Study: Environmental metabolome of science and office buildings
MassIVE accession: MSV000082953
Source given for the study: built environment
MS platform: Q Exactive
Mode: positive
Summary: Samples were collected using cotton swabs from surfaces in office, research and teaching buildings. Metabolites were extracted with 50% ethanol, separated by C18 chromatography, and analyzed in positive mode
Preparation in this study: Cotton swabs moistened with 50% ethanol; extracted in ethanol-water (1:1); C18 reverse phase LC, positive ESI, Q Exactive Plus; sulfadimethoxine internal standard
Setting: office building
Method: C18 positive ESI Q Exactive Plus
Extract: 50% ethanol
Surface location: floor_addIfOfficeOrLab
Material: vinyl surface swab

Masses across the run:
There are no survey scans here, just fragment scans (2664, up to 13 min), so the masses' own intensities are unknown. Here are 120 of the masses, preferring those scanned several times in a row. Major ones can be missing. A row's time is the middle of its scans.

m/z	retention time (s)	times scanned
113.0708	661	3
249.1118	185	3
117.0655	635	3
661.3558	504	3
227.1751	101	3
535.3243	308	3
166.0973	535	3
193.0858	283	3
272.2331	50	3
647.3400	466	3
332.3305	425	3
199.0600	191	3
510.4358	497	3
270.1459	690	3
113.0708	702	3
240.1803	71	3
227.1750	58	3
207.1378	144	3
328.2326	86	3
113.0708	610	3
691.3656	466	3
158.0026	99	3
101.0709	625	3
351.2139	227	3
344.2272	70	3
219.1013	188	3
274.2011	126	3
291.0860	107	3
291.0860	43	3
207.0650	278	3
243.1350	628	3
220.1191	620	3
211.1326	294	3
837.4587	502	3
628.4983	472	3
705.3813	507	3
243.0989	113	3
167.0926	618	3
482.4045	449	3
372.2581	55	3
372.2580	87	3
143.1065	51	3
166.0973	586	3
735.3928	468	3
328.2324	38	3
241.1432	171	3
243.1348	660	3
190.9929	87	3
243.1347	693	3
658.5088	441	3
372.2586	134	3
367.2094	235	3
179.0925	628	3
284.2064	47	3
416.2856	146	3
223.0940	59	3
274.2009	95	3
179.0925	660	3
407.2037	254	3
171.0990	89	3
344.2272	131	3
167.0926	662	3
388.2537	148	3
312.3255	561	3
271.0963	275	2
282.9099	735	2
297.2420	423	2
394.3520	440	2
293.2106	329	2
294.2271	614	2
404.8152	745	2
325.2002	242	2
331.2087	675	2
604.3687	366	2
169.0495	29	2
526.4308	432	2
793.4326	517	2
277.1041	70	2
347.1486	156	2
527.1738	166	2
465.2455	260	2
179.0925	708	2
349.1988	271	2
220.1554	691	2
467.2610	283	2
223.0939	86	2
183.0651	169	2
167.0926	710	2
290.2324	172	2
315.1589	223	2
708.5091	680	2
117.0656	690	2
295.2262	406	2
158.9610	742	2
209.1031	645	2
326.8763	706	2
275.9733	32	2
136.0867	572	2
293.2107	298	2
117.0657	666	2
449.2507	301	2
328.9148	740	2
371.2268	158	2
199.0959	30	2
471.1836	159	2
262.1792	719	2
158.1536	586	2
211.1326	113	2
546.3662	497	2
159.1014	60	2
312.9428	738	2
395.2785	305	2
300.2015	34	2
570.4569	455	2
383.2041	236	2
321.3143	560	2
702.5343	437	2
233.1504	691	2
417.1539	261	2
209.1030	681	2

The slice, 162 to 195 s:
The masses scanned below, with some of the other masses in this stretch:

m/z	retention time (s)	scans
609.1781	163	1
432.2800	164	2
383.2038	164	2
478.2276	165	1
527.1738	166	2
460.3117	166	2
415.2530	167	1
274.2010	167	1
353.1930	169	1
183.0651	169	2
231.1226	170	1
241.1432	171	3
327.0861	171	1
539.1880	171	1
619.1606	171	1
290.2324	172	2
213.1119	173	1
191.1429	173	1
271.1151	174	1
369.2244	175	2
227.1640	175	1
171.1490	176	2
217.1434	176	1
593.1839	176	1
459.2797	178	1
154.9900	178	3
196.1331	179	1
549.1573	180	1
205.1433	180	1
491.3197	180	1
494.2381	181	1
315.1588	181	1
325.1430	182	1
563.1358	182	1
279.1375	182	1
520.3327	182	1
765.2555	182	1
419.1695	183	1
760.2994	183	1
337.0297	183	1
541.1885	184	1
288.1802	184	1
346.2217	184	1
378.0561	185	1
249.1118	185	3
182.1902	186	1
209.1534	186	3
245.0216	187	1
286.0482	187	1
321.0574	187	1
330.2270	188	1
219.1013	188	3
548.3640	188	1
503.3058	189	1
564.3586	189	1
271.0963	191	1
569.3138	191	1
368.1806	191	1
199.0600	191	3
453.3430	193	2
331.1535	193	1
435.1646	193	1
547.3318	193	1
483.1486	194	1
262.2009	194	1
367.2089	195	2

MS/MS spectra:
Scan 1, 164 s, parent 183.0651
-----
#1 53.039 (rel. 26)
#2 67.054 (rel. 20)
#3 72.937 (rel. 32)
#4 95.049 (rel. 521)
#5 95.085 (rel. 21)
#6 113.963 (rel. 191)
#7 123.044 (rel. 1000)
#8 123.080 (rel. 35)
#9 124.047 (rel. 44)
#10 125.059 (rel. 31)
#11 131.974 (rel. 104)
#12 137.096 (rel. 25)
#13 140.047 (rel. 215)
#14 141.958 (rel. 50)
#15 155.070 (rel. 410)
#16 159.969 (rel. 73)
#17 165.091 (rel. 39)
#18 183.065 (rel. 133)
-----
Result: Level 2: Syringaldehyde | C9H10O4 | [M+H]+ | COc1cc(C=O)cc(OC)c1O.
Annotated peaks:
- m/z 183.065 C9H11O4+ (precursor)
- m/z 155.070 C8H11O3+
- m/z 140.047 C7H8O3+•
- m/z 123.044 C7H7O2+
- m/z 95.049 C6H7O+
- m/z 67.054 C5H7+
- m/z 53.039 C4H5+

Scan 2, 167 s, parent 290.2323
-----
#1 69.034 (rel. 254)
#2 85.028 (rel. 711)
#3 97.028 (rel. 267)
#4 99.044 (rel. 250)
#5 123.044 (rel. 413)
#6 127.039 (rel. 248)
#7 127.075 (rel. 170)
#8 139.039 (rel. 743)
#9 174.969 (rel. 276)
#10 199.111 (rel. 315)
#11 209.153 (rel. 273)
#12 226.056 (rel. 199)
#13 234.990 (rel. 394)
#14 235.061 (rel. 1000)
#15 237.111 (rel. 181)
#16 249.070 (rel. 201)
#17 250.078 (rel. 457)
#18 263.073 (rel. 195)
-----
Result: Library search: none. No formula scored well. Fragments with one fitting formula: 85.028 C4H5O2+, 69.034 C4H5O+.

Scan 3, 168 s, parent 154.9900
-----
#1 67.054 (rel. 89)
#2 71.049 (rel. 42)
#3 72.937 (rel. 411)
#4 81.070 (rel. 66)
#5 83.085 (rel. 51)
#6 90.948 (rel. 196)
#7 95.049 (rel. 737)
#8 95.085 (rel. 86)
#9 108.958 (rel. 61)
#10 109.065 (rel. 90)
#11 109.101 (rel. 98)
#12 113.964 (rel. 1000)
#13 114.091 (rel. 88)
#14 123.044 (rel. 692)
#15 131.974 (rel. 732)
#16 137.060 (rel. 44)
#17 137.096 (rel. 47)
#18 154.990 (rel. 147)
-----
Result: Likely iron adduct ion: FeC4H7N2O+. This scan alone may not settle the call. (p = 0.88)

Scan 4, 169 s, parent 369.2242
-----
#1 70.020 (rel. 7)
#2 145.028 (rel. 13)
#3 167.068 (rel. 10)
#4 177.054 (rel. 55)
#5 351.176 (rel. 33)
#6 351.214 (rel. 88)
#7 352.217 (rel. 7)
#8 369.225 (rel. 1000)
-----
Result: C18H34NaO6+; most likely C18H34O6 as [M+Na]+. No structure assigned.

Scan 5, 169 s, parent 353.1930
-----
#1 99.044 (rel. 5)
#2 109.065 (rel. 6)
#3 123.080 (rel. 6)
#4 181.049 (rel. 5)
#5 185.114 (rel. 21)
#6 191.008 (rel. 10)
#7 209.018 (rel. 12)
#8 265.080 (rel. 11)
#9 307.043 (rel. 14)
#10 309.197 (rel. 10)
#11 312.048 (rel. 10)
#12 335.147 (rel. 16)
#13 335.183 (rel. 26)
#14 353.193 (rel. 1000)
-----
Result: Tentative composition C17H30NaO6+.

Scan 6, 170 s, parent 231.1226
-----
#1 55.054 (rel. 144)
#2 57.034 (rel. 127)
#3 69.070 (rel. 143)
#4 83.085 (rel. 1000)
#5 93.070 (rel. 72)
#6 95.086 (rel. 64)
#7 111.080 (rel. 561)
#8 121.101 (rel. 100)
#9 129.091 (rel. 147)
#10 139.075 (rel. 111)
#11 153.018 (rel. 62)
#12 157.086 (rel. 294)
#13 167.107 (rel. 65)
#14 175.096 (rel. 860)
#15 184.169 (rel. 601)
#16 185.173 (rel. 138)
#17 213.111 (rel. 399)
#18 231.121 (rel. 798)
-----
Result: C11H19O5+; most likely C11H18O5 as [M+H]+. No structure assigned. (p = 0.80).
Annotated peaks:
- m/z 231.121 C11H19O5+ (precursor)
- m/z 213.111 C11H17O4+
- m/z 175.096 C8H15O4+
- m/z 167.107 C10H15O2+
- m/z 157.086 C8H13O3+
- m/z 139.075 C8H11O2+
- m/z 129.091 C7H13O2+
- m/z 121.101 C9H13+
- m/z 111.080 C7H11O+
- m/z 95.086 C7H11+
- m/z 93.070 C7H9+
- m/z 83.085 C6H11+
- m/z 69.070 C5H9+
- m/z 57.034 C3H5O+
- m/z 55.054 C4H7+
Structure candidates for C11H18O5 [M+H]+, most likely first:
- 23% 8-(oxiran-2-ylmethoxy)-8-oxooctanoic acid, O=C(O)CCCCCCC(=O)OCC1CO1
- 77% not listed

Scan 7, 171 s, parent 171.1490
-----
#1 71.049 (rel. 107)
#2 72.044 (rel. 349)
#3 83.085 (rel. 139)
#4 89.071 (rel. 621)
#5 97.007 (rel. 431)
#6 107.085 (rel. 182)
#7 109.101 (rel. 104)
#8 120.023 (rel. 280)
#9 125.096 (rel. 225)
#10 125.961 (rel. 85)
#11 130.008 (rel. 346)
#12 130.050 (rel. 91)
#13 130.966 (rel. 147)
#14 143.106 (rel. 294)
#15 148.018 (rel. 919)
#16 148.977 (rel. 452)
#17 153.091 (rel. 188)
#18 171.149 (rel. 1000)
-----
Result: Composition C9H19N2O+; not identified further. This scan alone may not settle the call. Some main peaks are unassigned, so the spectrum may be mixed.

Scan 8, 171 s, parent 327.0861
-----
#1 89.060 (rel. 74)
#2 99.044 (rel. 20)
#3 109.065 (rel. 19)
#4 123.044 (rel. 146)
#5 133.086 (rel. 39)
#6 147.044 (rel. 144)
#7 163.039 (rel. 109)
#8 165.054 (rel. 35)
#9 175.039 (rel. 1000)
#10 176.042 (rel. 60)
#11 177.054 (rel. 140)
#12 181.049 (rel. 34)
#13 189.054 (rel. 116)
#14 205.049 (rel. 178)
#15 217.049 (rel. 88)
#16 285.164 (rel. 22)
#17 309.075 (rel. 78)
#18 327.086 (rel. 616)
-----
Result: Composition C18H15O6+; not identified further. (p = 1.00). Likely class: Flavonoids.
Annotated peaks:
- m/z 327.086 C18H15O6+ (precursor)
- m/z 309.075 C18H13O5+
- m/z 217.049 C12H9O4+
- m/z 205.049 C11H9O4+
- m/z 189.054 C11H9O3+
- m/z 177.054 C10H9O3+
- m/z 175.039 C10H7O3+
- m/z 163.039 C9H7O3+
- m/z 147.044 C9H7O2+
- m/z 123.044 C7H7O2+

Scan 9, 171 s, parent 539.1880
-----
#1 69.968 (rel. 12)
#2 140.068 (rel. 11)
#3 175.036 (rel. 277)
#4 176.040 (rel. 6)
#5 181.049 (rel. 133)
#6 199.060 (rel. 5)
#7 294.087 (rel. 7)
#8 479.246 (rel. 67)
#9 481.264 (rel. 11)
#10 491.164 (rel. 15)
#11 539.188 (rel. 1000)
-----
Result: C27H32NaO10+; most likely C27H32O10 as [M+Na]+. No structure assigned. (p = 0.72).
Annotated peaks:
- m/z 539.188 C27H32NaO10+ (precursor)
- m/z 181.049 C9H9O4+
- m/z 175.036 C8H8NaO3+
Structure candidates for C27H32O10 [M+Na]+, most likely first:
- 24% COc1cc(C(O)C(CO)Oc2ccc(C(O)C(CO)c3ccc(O)c(OC)c3)cc2OC)ccc1O
- 76% not listed

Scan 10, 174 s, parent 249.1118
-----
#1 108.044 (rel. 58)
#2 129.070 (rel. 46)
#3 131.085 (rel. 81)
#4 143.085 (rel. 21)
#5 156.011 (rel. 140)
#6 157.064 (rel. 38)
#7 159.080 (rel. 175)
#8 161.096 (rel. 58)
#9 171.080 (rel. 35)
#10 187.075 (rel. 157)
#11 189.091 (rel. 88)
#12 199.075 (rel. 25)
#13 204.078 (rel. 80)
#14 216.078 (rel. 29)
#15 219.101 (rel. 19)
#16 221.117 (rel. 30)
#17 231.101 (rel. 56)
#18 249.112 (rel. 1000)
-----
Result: Composition C14H17O4+; not identified further. (p = 1.00).
Annotated peaks:
- m/z 249.112 C14H17O4+ (precursor)
- m/z 231.101 C14H15O3+
- m/z 221.117 C13H17O3+
- m/z 219.101 C13H15O3+
- m/z 216.078 C13H12O3+•
- m/z 204.078 C12H12O3+•
- m/z 199.075 C13H11O2+
- m/z 189.091 C12H13O2+
- m/z 187.075 C12H11O2+
- m/z 171.080 C12H11O+
- m/z 161.096 C11H13O+
- m/z 159.080 C11H11O+
- m/z 157.064 C11H9O+
- m/z 143.085 C11H11+
- m/z 131.085 C10H11+
- m/z 129.070 C10H9+

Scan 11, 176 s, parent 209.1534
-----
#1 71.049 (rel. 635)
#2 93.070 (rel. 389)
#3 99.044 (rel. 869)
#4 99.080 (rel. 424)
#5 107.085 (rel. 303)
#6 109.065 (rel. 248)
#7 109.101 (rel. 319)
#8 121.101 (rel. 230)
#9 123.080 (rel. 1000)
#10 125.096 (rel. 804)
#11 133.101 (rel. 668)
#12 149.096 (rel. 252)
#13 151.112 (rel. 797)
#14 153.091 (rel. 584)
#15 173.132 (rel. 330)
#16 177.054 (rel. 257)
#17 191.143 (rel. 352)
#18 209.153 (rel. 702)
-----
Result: Composition C13H21O2+; not identified further. (p = 1.00).
Annotated peaks:
- m/z 209.153 C13H21O2+ (precursor)
- m/z 191.143 C13H19O+
- m/z 173.132 C13H17+
- m/z 153.091 C9H13O2+
- m/z 151.112 C10H15O+
- m/z 149.096 C10H13O+
- m/z 133.101 C10H13+
- m/z 125.096 C8H13O+
- m/z 123.080 C8H11O+
- m/z 121.101 C9H13+
- m/z 109.101 C8H13+
- m/z 109.065 C7H9O+
- m/z 107.085 C8H11+
- m/z 99.080 C6H11O+
- m/z 99.044 C5H7O2+
- m/z 93.070 C7H9+
- m/z 71.049 C4H7O+

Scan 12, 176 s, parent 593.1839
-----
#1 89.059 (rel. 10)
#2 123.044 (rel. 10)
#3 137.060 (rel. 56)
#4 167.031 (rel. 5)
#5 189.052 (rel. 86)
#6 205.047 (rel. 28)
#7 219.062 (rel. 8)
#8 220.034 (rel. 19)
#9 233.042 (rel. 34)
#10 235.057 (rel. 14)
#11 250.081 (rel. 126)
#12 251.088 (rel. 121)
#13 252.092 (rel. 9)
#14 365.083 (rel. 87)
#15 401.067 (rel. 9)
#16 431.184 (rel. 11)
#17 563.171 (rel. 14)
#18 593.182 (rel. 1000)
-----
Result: C26H34NaO14+; most likely C26H34O14 as [M+Na]+. No structure assigned. (p = 0.99).
Annotated peaks:
- m/z 593.182 C26H34NaO14+ (precursor)
- m/z 563.171 C25H32NaO13+
- m/z 365.083 C15H18NaO9+
- m/z 251.088 C11H16NaO5+
- m/z 250.081 C11H15NaO5+•
- m/z 235.057 C10H12NaO5+
- m/z 233.042 C10H10NaO5+
- m/z 220.034 C9H9NaO5+•
- m/z 219.062 C10H12NaO4+
- m/z 205.047 C9H10NaO4+
- m/z 189.052 C9H10NaO3+
- m/z 167.031 C6H8NaO4+
- m/z 137.060 C8H9O2+
- m/z 123.044 C7H7O2+
- m/z 89.059 C4H9O2+
Structure candidates for C26H34O14 [M+Na]+, most likely first:
- 16% COc1cc(C(=O)OCC2OC(Oc3c(OC)cc(CC(O)CO)cc3OC)C(O)C(O)C2O)cc(OC)c1O (in silico)
- 84% not listed

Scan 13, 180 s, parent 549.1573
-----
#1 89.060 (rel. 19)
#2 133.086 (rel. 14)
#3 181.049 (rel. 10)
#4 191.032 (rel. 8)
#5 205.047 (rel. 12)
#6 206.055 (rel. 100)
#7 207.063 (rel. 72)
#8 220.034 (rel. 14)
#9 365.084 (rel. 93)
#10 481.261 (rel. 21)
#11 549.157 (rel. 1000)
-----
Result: C24H30NaO13+; most likely C24H30O13 as [M+Na]+. No structure assigned. (p = 0.97).
Annotated peaks:
- m/z 549.157 C24H30NaO13+ (precursor)
- m/z 365.084 C15H18NaO9+
- m/z 220.034 C9H9NaO5+•
- m/z 207.063 C9H12NaO4+
- m/z 206.055 C9H11NaO4+•
- m/z 205.047 C9H10NaO4+
- m/z 191.032 C8H8NaO4+
- m/z 181.049 C9H9O4+
- m/z 133.086 C6H13O3+
- m/z 89.060 C4H9O2+
Structure candidates for C24H30O13 [M+Na]+, most likely first:
- 20% COc1cc(C(=O)OCC2OC(Oc3c(OC)cc(CO)cc3OC)C(O)C(O)C2O)cc(OC)c1O (in silico)
- 80% not listed

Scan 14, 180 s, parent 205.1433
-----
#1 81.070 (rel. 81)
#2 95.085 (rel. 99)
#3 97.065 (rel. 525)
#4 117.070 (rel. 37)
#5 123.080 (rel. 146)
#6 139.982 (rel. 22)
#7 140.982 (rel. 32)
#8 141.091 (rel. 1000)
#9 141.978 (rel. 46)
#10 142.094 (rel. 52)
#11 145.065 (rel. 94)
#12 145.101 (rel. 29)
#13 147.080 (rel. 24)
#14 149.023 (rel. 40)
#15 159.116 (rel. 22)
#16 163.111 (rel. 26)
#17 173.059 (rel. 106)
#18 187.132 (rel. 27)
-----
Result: C10H21O4+; most likely C10H20O4 as [M+H]+. No structure assigned. (p = 0.96).
Annotated peaks:
- m/z 141.091 C8H13O2+
- m/z 123.080 C8H11O+
- m/z 97.065 C6H9O+
- m/z 95.085 C7H11+
- m/z 81.070 C6H9+

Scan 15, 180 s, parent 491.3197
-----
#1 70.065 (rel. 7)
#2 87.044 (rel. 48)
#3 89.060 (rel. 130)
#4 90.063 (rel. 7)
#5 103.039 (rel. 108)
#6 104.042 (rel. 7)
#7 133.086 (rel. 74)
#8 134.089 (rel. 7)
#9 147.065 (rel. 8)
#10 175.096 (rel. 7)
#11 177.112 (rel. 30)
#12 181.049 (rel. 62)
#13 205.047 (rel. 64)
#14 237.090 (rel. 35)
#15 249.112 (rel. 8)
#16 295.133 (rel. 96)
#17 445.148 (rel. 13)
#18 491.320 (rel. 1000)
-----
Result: C24H44N4NaO5+; most likely C24H44N4O5 as [M+Na]+. No structure assigned. (p = 0.85). Likely class: Lactams. This ion alone may not settle the call.
Annotated peaks:
- m/z 491.320 C24H44N4NaO5+ (precursor)
- m/z 237.090 C16H13O2+
- m/z 205.047 C9H10NaO4+
- m/z 181.049 C9H9O4+
- m/z 103.039 C4H7O3+
- m/z 87.044 C4H7O2+
- m/z 70.065 C4H8N+

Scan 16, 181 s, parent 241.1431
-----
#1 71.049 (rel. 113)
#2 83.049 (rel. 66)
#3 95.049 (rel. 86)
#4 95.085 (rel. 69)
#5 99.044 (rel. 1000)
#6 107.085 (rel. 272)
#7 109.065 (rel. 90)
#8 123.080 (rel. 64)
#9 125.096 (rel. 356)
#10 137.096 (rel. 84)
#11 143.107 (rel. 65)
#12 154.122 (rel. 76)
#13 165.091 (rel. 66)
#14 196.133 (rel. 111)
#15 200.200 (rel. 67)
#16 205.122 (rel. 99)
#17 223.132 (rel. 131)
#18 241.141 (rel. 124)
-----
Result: C13H21O4+; most likely C13H20O4 as [M+H]+. No structure assigned. (p = 0.83).
Annotated peaks:
- m/z 241.141 C13H21O4+ (precursor)
- m/z 223.132 C13H19O3+
- m/z 205.122 C13H17O2+
- m/z 165.091 C10H13O2+
- m/z 143.107 C8H15O2+
- m/z 137.096 C9H13O+
- m/z 125.096 C8H13O+
- m/z 123.080 C8H11O+
- m/z 109.065 C7H9O+
- m/z 107.085 C8H11+
- m/z 99.044 C5H7O2+
- m/z 95.085 C7H11+
- m/z 95.049 C6H7O+
- m/z 83.049 C5H7O+
- m/z 71.049 C4H7O+

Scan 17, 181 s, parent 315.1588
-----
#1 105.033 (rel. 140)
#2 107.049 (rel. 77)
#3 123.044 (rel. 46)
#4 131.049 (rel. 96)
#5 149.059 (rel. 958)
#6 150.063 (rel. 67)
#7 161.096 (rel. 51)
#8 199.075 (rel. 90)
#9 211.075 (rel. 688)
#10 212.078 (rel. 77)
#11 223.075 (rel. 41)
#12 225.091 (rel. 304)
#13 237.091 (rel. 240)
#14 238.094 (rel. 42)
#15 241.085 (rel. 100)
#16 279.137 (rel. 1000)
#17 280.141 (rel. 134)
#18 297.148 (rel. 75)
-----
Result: Composition C19H23O4+; not identified further. (p = 1.00).
Annotated peaks:
- m/z 297.148 C19H21O3+
- m/z 279.137 C19H19O2+
- m/z 241.085 C15H13O3+
- m/z 237.091 C16H13O2+
- m/z 225.091 C15H13O2+
- m/z 211.075 C14H11O2+
- m/z 199.075 C13H11O2+
- m/z 161.096 C11H13O+
- m/z 149.059 C9H9O2+
- m/z 131.049 C9H7O+
- m/z 123.044 C7H7O2+
- m/z 107.049 C7H7O+
- m/z 105.033 C7H5O+

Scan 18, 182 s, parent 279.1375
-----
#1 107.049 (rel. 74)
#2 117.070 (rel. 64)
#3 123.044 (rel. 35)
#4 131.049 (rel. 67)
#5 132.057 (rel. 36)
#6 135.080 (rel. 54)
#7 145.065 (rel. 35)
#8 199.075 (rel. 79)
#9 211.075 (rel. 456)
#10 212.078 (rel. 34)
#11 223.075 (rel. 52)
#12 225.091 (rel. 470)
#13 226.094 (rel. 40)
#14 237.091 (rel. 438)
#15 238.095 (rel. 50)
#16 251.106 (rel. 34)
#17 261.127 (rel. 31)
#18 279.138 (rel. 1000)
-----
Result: Composition C19H19O2+; not identified further. (p = 0.99).
Annotated peaks:
- m/z 279.138 C19H19O2+ (precursor)
- m/z 261.127 C19H17O+
- m/z 251.106 C17H15O2+
- m/z 237.091 C16H13O2+
- m/z 225.091 C15H13O2+
- m/z 223.075 C15H11O2+
- m/z 211.075 C14H11O2+
- m/z 199.075 C13H11O2+
- m/z 145.065 C10H9O+
- m/z 135.080 C9H11O+
- m/z 131.049 C9H7O+
- m/z 123.044 C7H7O2+
- m/z 117.070 C9H9+
- m/z 107.049 C7H7O+

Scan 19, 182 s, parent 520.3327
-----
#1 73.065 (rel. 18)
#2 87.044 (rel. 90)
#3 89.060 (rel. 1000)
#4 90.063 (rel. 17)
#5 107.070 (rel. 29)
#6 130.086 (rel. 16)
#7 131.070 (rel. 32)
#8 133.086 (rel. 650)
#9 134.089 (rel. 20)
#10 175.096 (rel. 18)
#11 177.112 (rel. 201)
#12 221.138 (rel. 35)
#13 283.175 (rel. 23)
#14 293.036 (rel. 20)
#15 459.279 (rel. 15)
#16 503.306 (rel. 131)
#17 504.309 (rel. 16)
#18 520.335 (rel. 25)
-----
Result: C22H46O12, seen as [M+NH4]+. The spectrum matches undecaethylene glycol, OCCOCCOCCOCCOCCOCCOCCOCCOCCOCCOCCO (MSI level 2).
Annotated peaks:
- m/z 520.335 C22H50NO12+ (precursor)
- m/z 503.306 C22H47O12+
- m/z 221.138 C10H21O5+ (*CCOCCOCCOCCOCCO)
- m/z 177.112 C8H17O4+ (*CCOCCOCCOCCO)
- m/z 175.096 C8H15O4+
- m/z 133.086 C6H13O3+ (*CCOCCOCCO)
- m/z 131.070 C6H11O3+
- m/z 89.060 C4H9O2+ (*CCOCCO)
- m/z 87.044 C4H7O2+
- m/z 73.065 C4H9O+

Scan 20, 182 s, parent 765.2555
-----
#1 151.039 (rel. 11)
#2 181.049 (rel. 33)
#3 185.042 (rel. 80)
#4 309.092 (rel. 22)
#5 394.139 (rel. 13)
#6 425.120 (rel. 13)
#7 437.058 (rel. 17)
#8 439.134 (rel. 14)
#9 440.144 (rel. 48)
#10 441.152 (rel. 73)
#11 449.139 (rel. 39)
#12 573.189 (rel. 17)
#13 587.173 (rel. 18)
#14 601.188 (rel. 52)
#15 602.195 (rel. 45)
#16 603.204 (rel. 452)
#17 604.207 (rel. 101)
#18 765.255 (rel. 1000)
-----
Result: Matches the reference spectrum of Eleutheroside E. Formula C34H46O18, ion [M+Na]+, structure COc1cc(C2OCC3C(c4cc(OC)c(OC5OC(CO)C(O)C(O)C5O)c(OC)c4)OCC23)cc(OC)c1OC1OC(CO)C(O)C(O)C1O. A positional isomer or stereoisomer could give the same spectrum.
Annotated peaks:
- m/z 765.255 C34H46NaO18+ (precursor)
- m/z 603.204 C28H36NaO13+
- m/z 601.188 C28H34NaO13+
- m/z 587.173 C27H32NaO13+
- m/z 441.152 C22H26NaO8+
- m/z 440.144 C22H25NaO8+•
- m/z 439.134 C22H24NaO8+
- m/z 425.120 C21H22NaO8+
- m/z 185.042 C6H10NaO5+
- m/z 181.049 C9H9O4+

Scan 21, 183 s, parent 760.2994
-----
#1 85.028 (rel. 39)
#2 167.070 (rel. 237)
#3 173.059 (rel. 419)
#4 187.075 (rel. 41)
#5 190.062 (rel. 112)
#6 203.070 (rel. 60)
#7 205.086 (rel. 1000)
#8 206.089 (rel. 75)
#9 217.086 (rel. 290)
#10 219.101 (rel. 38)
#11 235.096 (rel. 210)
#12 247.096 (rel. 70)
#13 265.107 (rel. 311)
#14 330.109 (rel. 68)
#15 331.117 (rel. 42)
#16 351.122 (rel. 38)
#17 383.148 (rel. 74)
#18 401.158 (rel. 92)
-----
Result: Elutes with scan 20, and the two masses fit one molecule, C34H46O18, as [M+Na]+ there and [M+NH4]+ here. C34H46O18, seen as [M+NH4]+. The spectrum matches Eleutheroside E, COc1cc(C2OCC3C(c4cc(OC)c(OC5OC(CO)C(O)C(O)C5O)c(OC)c4)OCC23)cc(OC)c1OC1OC(CO)C(O)C(O)C1O (MSI level 2). No standard was run, so an isomer is possible.
Annotated peaks:
- m/z 401.158 C22H25O7+
- m/z 383.148 C22H23O6+
- m/z 351.122 C21H19O5+
- m/z 331.117 C18H19O6+
- m/z 265.107 C14H17O5+
- m/z 247.096 C14H15O4+
- m/z 235.096 C13H15O4+
- m/z 219.101 C13H15O3+
- m/z 217.086 C13H13O3+
- m/z 205.086 C12H13O3+
- m/z 203.070 C12H11O3+
- m/z 190.062 C11H10O3+•
- m/z 187.075 C12H11O2+
- m/z 173.059 C11H9O2+
- m/z 167.070 C9H11O3+
- m/z 85.028 C4H5O2+

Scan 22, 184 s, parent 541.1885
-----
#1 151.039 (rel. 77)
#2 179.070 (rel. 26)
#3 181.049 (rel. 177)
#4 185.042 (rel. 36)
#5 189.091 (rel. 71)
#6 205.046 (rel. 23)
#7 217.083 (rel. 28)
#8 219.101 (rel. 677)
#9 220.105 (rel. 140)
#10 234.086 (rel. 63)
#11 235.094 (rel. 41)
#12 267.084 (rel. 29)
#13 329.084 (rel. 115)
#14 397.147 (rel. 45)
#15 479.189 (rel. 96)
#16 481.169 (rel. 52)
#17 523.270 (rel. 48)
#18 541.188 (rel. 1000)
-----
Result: C23H34NaO13+; most likely C23H34O13 as [M+Na]+. No structure assigned. (p = 0.98).
Annotated peaks:
- m/z 541.188 C23H34NaO13+ (precursor)
- m/z 481.169 C21H30NaO11+
- m/z 479.189 C22H32NaO10+
- m/z 397.147 C17H26NaO9+
- m/z 329.084 C12H18NaO9+
- m/z 267.084 C11H16NaO6+
- m/z 235.094 C11H16NaO4+
- m/z 219.101 C13H15O3+
- m/z 217.083 C11H14NaO3+
- m/z 189.091 C12H13O2+
- m/z 185.042 C6H10NaO5+
- m/z 181.049 C9H9O4+
- m/z 151.039 C8H7O3+

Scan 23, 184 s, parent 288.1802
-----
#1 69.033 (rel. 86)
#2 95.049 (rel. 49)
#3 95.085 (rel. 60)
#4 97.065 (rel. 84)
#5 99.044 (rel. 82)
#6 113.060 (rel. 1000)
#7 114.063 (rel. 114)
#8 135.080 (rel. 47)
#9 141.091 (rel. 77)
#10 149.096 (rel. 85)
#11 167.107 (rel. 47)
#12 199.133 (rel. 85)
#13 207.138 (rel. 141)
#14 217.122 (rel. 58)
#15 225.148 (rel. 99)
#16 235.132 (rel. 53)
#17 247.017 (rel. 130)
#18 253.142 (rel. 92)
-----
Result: C14H26NO5+; most likely C14H22O5 as [M+NH4]+. No structure assigned. (p = 0.98).
Annotated peaks:
- m/z 253.142 C14H21O4+
- m/z 235.132 C14H19O3+
- m/z 225.148 C13H21O3+
- m/z 217.122 C14H17O2+
- m/z 207.138 C13H19O2+
- m/z 199.133 C11H19O3+
- m/z 167.107 C10H15O2+
- m/z 149.096 C10H13O+
- m/z 141.091 C8H13O2+
- m/z 135.080 C9H11O+
- m/z 113.060 C6H9O2+
- m/z 99.044 C5H7O2+
- m/z 97.065 C6H9O+
- m/z 95.085 C7H11+
- m/z 95.049 C6H7O+
- m/z 69.033 C4H5O+

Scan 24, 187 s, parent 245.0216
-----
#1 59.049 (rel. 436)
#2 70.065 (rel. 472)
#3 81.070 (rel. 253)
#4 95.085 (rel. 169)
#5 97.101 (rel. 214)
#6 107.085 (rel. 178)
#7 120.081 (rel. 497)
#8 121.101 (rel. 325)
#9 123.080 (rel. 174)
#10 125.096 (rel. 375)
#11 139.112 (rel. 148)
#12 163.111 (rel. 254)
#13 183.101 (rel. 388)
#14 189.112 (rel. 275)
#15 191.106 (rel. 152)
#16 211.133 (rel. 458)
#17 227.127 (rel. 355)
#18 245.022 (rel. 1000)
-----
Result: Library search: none. No formula scored well. Fragments with one fitting formula: 81.070 C6H9+, 70.065 C4H8N+, 59.049 C3H7O+. Possible markers: 70.065 (proline immonium).

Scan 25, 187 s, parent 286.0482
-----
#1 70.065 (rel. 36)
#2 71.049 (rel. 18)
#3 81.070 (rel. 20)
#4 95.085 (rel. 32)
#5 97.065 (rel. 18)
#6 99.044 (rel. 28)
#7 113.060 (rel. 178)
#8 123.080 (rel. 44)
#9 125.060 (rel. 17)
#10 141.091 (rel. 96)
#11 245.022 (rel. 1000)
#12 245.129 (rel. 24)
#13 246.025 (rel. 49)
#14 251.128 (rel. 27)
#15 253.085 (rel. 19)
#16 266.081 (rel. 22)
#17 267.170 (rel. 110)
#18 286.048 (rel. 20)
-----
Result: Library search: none. No formula scored well. Fragments with one fitting formula: 113.060 C6H9O2+.

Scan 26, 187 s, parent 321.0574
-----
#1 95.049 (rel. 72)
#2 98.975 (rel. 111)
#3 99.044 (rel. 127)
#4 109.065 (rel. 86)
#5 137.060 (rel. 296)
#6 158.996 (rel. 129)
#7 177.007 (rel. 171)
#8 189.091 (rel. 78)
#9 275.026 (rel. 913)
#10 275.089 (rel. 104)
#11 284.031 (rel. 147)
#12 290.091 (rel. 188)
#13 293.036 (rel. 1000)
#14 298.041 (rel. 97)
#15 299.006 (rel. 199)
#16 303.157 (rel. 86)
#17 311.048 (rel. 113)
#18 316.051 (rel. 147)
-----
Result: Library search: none. No formula scored well. Fragments with one fitting formula: 137.060 C8H9O2+, 109.065 C7H9O+, 99.044 C5H7O2+, 95.049 C6H7O+.

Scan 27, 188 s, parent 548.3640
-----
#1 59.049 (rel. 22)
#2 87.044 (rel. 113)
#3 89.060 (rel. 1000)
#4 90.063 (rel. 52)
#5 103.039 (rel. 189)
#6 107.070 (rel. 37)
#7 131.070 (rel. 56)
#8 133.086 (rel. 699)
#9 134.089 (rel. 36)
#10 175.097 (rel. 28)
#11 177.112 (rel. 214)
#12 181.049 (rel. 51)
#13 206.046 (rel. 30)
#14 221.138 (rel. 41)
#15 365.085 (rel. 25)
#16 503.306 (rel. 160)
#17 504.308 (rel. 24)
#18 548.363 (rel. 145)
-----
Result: C24H54NO12+; most likely C24H50O12 as [M+NH4]+. No structure assigned. (p = 0.94). Likely class: Organooxygen compounds.
Annotated peaks:
- m/z 548.363 C24H54NO12+ (precursor)
- m/z 503.306 C22H47O12+
- m/z 221.138 C10H21O5+
- m/z 181.049 C9H9O4+
- m/z 177.112 C8H17O4+
- m/z 133.086 C6H13O3+
- m/z 131.070 C6H11O3+
- m/z 103.039 C4H7O3+
- m/z 89.060 C4H9O2+
- m/z 87.044 C4H7O2+

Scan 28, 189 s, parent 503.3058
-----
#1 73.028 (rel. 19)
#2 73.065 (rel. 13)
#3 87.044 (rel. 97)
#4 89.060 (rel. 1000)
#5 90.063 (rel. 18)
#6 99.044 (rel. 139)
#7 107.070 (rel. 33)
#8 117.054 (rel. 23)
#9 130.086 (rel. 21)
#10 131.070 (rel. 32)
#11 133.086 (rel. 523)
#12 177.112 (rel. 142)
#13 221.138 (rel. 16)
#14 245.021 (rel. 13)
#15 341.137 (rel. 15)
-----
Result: [M+H]+ of undecaethylene glycol (C22H46O12); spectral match. OCCOCCOCCOCCOCCOCCOCCOCCOCCOCCOCCO.
Annotated peaks:
- m/z 221.138 C10H21O5+ (*CCOCCOCCOCCOCCO)
- m/z 177.112 C8H17O4+ (*CCOCCOCCOCCO)
- m/z 133.086 C6H13O3+ (*CCOCCOCCO)
- m/z 131.070 C6H11O3+
- m/z 107.070 C4H11O3+ (*OCCOCCO)
- m/z 89.060 C4H9O2+ (*CCOCCO)
- m/z 87.044 C4H7O2+

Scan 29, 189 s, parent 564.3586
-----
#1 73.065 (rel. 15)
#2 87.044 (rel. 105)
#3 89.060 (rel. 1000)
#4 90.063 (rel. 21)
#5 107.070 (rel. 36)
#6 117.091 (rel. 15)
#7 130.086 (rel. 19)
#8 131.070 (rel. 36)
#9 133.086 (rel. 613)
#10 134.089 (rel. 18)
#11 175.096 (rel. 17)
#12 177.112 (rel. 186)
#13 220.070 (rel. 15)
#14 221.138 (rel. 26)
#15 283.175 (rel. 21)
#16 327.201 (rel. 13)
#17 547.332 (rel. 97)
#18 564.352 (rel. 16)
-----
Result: Putatively dodecaethylene glycol (C24H50O13, [M+NH4]+): C(COCCO)OCCOCCOCCOCCOCCOCCOCCOCCOCCOCCO. Class: Organic oxygen compounds / Organooxygen compounds.
Annotated peaks:
- m/z 564.352 C24H54NO13+ (precursor)
- m/z 547.332 C24H51O13+
- m/z 221.138 C10H21O5+ (*CCOCCOCCOCCOCCO)
- m/z 177.112 C8H17O4+ (*CCOCCOCCOCCO)
- m/z 175.096 C8H15O4+
- m/z 133.086 C6H13O3+ (*CCOCCOCCO)
- m/z 131.070 C6H11O3+
- m/z 117.091 C6H13O2+
- m/z 89.060 C4H9O2+ (*CCOCCO)
- m/z 87.044 C4H7O2+
- m/z 73.065 C4H9O+

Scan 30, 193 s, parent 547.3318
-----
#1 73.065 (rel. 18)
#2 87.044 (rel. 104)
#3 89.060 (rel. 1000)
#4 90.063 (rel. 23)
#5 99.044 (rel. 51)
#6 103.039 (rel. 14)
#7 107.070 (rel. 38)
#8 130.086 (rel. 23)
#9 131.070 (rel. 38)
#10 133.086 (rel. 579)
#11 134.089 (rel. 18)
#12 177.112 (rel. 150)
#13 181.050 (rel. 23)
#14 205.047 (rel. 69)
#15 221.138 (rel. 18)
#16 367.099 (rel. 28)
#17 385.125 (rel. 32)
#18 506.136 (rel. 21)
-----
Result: Appears at about the same time as scan 29, and together they fit one molecule, C24H50O13, as [M+NH4]+ there and [M+H]+ here. [M+H]+ of C24H50O13, probably dodecaethylene glycol, OCCOCCOCCOCCOCCOCCOCCOCCOCCOCCOCCOCCO. (p = 0.83). Likely class: Organooxygen compounds.
Annotated peaks:
- m/z 177.112 C8H17O4+ (*CCOCCOCCOCCO)
- m/z 133.086 C6H13O3+ (*CCOCCOCCO)
- m/z 99.044 C5H7O2+
- m/z 89.060 C4H9O2+ (*CCOCCO)
- m/z 87.044 C4H7O2+
Structure candidates for C24H50O13 [M+H]+, most likely first:
- 83% dodecaethylene glycol, OCCOCCOCCOCCOCCOCCOCCOCCOCCOCCOCCOCCO
- 17% not listed

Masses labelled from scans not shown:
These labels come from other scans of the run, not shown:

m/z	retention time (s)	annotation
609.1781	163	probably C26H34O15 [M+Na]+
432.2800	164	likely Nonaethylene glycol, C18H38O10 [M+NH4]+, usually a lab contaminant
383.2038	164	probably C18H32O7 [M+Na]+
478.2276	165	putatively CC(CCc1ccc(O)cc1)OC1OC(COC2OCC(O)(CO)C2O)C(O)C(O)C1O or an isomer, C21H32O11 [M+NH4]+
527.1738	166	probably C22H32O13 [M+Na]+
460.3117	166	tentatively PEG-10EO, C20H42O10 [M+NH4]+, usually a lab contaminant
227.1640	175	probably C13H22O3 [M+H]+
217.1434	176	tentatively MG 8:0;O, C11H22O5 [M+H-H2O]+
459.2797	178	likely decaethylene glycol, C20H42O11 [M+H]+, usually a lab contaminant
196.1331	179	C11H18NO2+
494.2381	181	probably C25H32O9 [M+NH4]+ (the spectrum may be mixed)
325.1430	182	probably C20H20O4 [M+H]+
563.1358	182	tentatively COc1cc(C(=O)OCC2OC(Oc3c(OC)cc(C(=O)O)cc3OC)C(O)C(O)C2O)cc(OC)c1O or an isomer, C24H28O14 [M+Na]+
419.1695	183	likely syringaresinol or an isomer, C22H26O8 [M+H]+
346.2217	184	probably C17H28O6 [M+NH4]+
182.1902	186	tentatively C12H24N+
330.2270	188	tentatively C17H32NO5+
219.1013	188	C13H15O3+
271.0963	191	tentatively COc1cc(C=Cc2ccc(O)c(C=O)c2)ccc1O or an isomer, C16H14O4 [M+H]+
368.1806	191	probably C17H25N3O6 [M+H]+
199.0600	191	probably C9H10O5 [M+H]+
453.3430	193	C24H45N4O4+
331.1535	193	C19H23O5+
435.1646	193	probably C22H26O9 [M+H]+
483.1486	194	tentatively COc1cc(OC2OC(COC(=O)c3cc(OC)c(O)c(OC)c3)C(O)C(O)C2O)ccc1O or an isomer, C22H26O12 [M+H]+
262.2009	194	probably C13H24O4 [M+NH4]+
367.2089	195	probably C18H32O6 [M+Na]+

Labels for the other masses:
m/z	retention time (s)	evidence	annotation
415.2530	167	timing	probably [M+H]+ of the molecule that gives 432.2800 (likely Nonaethylene glycol), usually a lab contaminant
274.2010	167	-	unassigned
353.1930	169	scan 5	tentatively C17H30NaO6+
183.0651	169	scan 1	putatively Syringaldehyde, C9H10O4 [M+H]+
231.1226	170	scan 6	probably C11H18O5 [M+H]+
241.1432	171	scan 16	probably C13H20O4 [M+H]+
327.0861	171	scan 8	C18H15O6+
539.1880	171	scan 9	probably C27H32O10 [M+Na]+
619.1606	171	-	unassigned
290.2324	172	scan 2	unassigned
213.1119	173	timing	probably [M+H-H2O]+ of the molecule that gives 231.1226 (C11H18O5)
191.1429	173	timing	probably [M+H-2H2O]+ of the molecule that gives 227.1640 (C13H22O3)
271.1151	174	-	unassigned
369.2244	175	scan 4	probably C18H34O6 [M+Na]+
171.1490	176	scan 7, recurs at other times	probably C9H19N2O+ (the spectrum may be mixed) (perhaps background, or a peak's tail)
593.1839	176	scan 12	probably C26H34O14 [M+Na]+
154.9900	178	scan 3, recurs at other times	probably an iron adduct ion (perhaps background, or a peak's tail)
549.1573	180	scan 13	probably C24H30O13 [M+Na]+
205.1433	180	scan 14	probably C10H20O4 [M+H]+
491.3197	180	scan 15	probably C24H44N4O5 [M+Na]+
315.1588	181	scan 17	C19H23O4+
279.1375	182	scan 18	C19H19O2+
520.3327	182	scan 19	putatively undecaethylene glycol, C22H46O12 [M+NH4]+, usually a lab contaminant
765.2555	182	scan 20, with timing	probably [M+Na]+ of the molecule that gives 760.2994 (putatively Eleutheroside E or an isomer)
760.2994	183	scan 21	putatively Eleutheroside E or an isomer, C34H46O18 [M+NH4]+
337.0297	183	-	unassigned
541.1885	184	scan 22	probably C23H34O13 [M+Na]+
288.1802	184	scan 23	probably C14H22O5 [M+NH4]+
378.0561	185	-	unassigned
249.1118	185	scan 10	C14H17O4+
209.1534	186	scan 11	C13H21O2+
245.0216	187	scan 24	unassigned
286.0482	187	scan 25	unassigned
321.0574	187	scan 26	unassigned
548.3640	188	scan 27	probably C24H50O12 [M+NH4]+, in a PEG-type series, so probably a contaminant
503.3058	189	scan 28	putatively undecaethylene glycol, C22H46O12 [M+H]+, usually a lab contaminant
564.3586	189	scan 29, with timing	probably [M+NH4]+ of the molecule that gives 547.3318 (likely dodecaethylene glycol), usually a lab contaminant
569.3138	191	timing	probably [M+Na]+ of the molecule that gives 547.3318 (likely dodecaethylene glycol), usually a lab contaminant
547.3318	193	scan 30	likely dodecaethylene glycol, C24H50O13 [M+H]+, usually a lab contaminant

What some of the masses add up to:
- At 164 s, 2 masses probably come from one molecule, likely Nonaethylene glycol (C18H38O10), usually a lab contaminant: 432.2800 [M+NH4]+ and 415.2530 [M+H]+.
- At 170 s, 2 masses probably come from one molecule, C11H18O5: 231.1226 [M+H]+ and 213.1119 [M+H-H2O]+.
- At 175 s, 2 masses probably come from one molecule, C13H22O3: 227.1640 [M+H]+ and 191.1429 [M+H-2H2O]+.
- At 183 s, 2 masses probably come from one molecule, putatively Eleutheroside E or an isomer (C34H46O18): 760.2994 [M+NH4]+ and 765.2555 [M+Na]+.
- At 193 s, 3 masses probably come from one molecule, likely dodecaethylene glycol (C24H50O13), usually a lab contaminant: 547.3318 [M+H]+, 569.3138 [M+Na]+ and 564.3586 [M+NH4]+.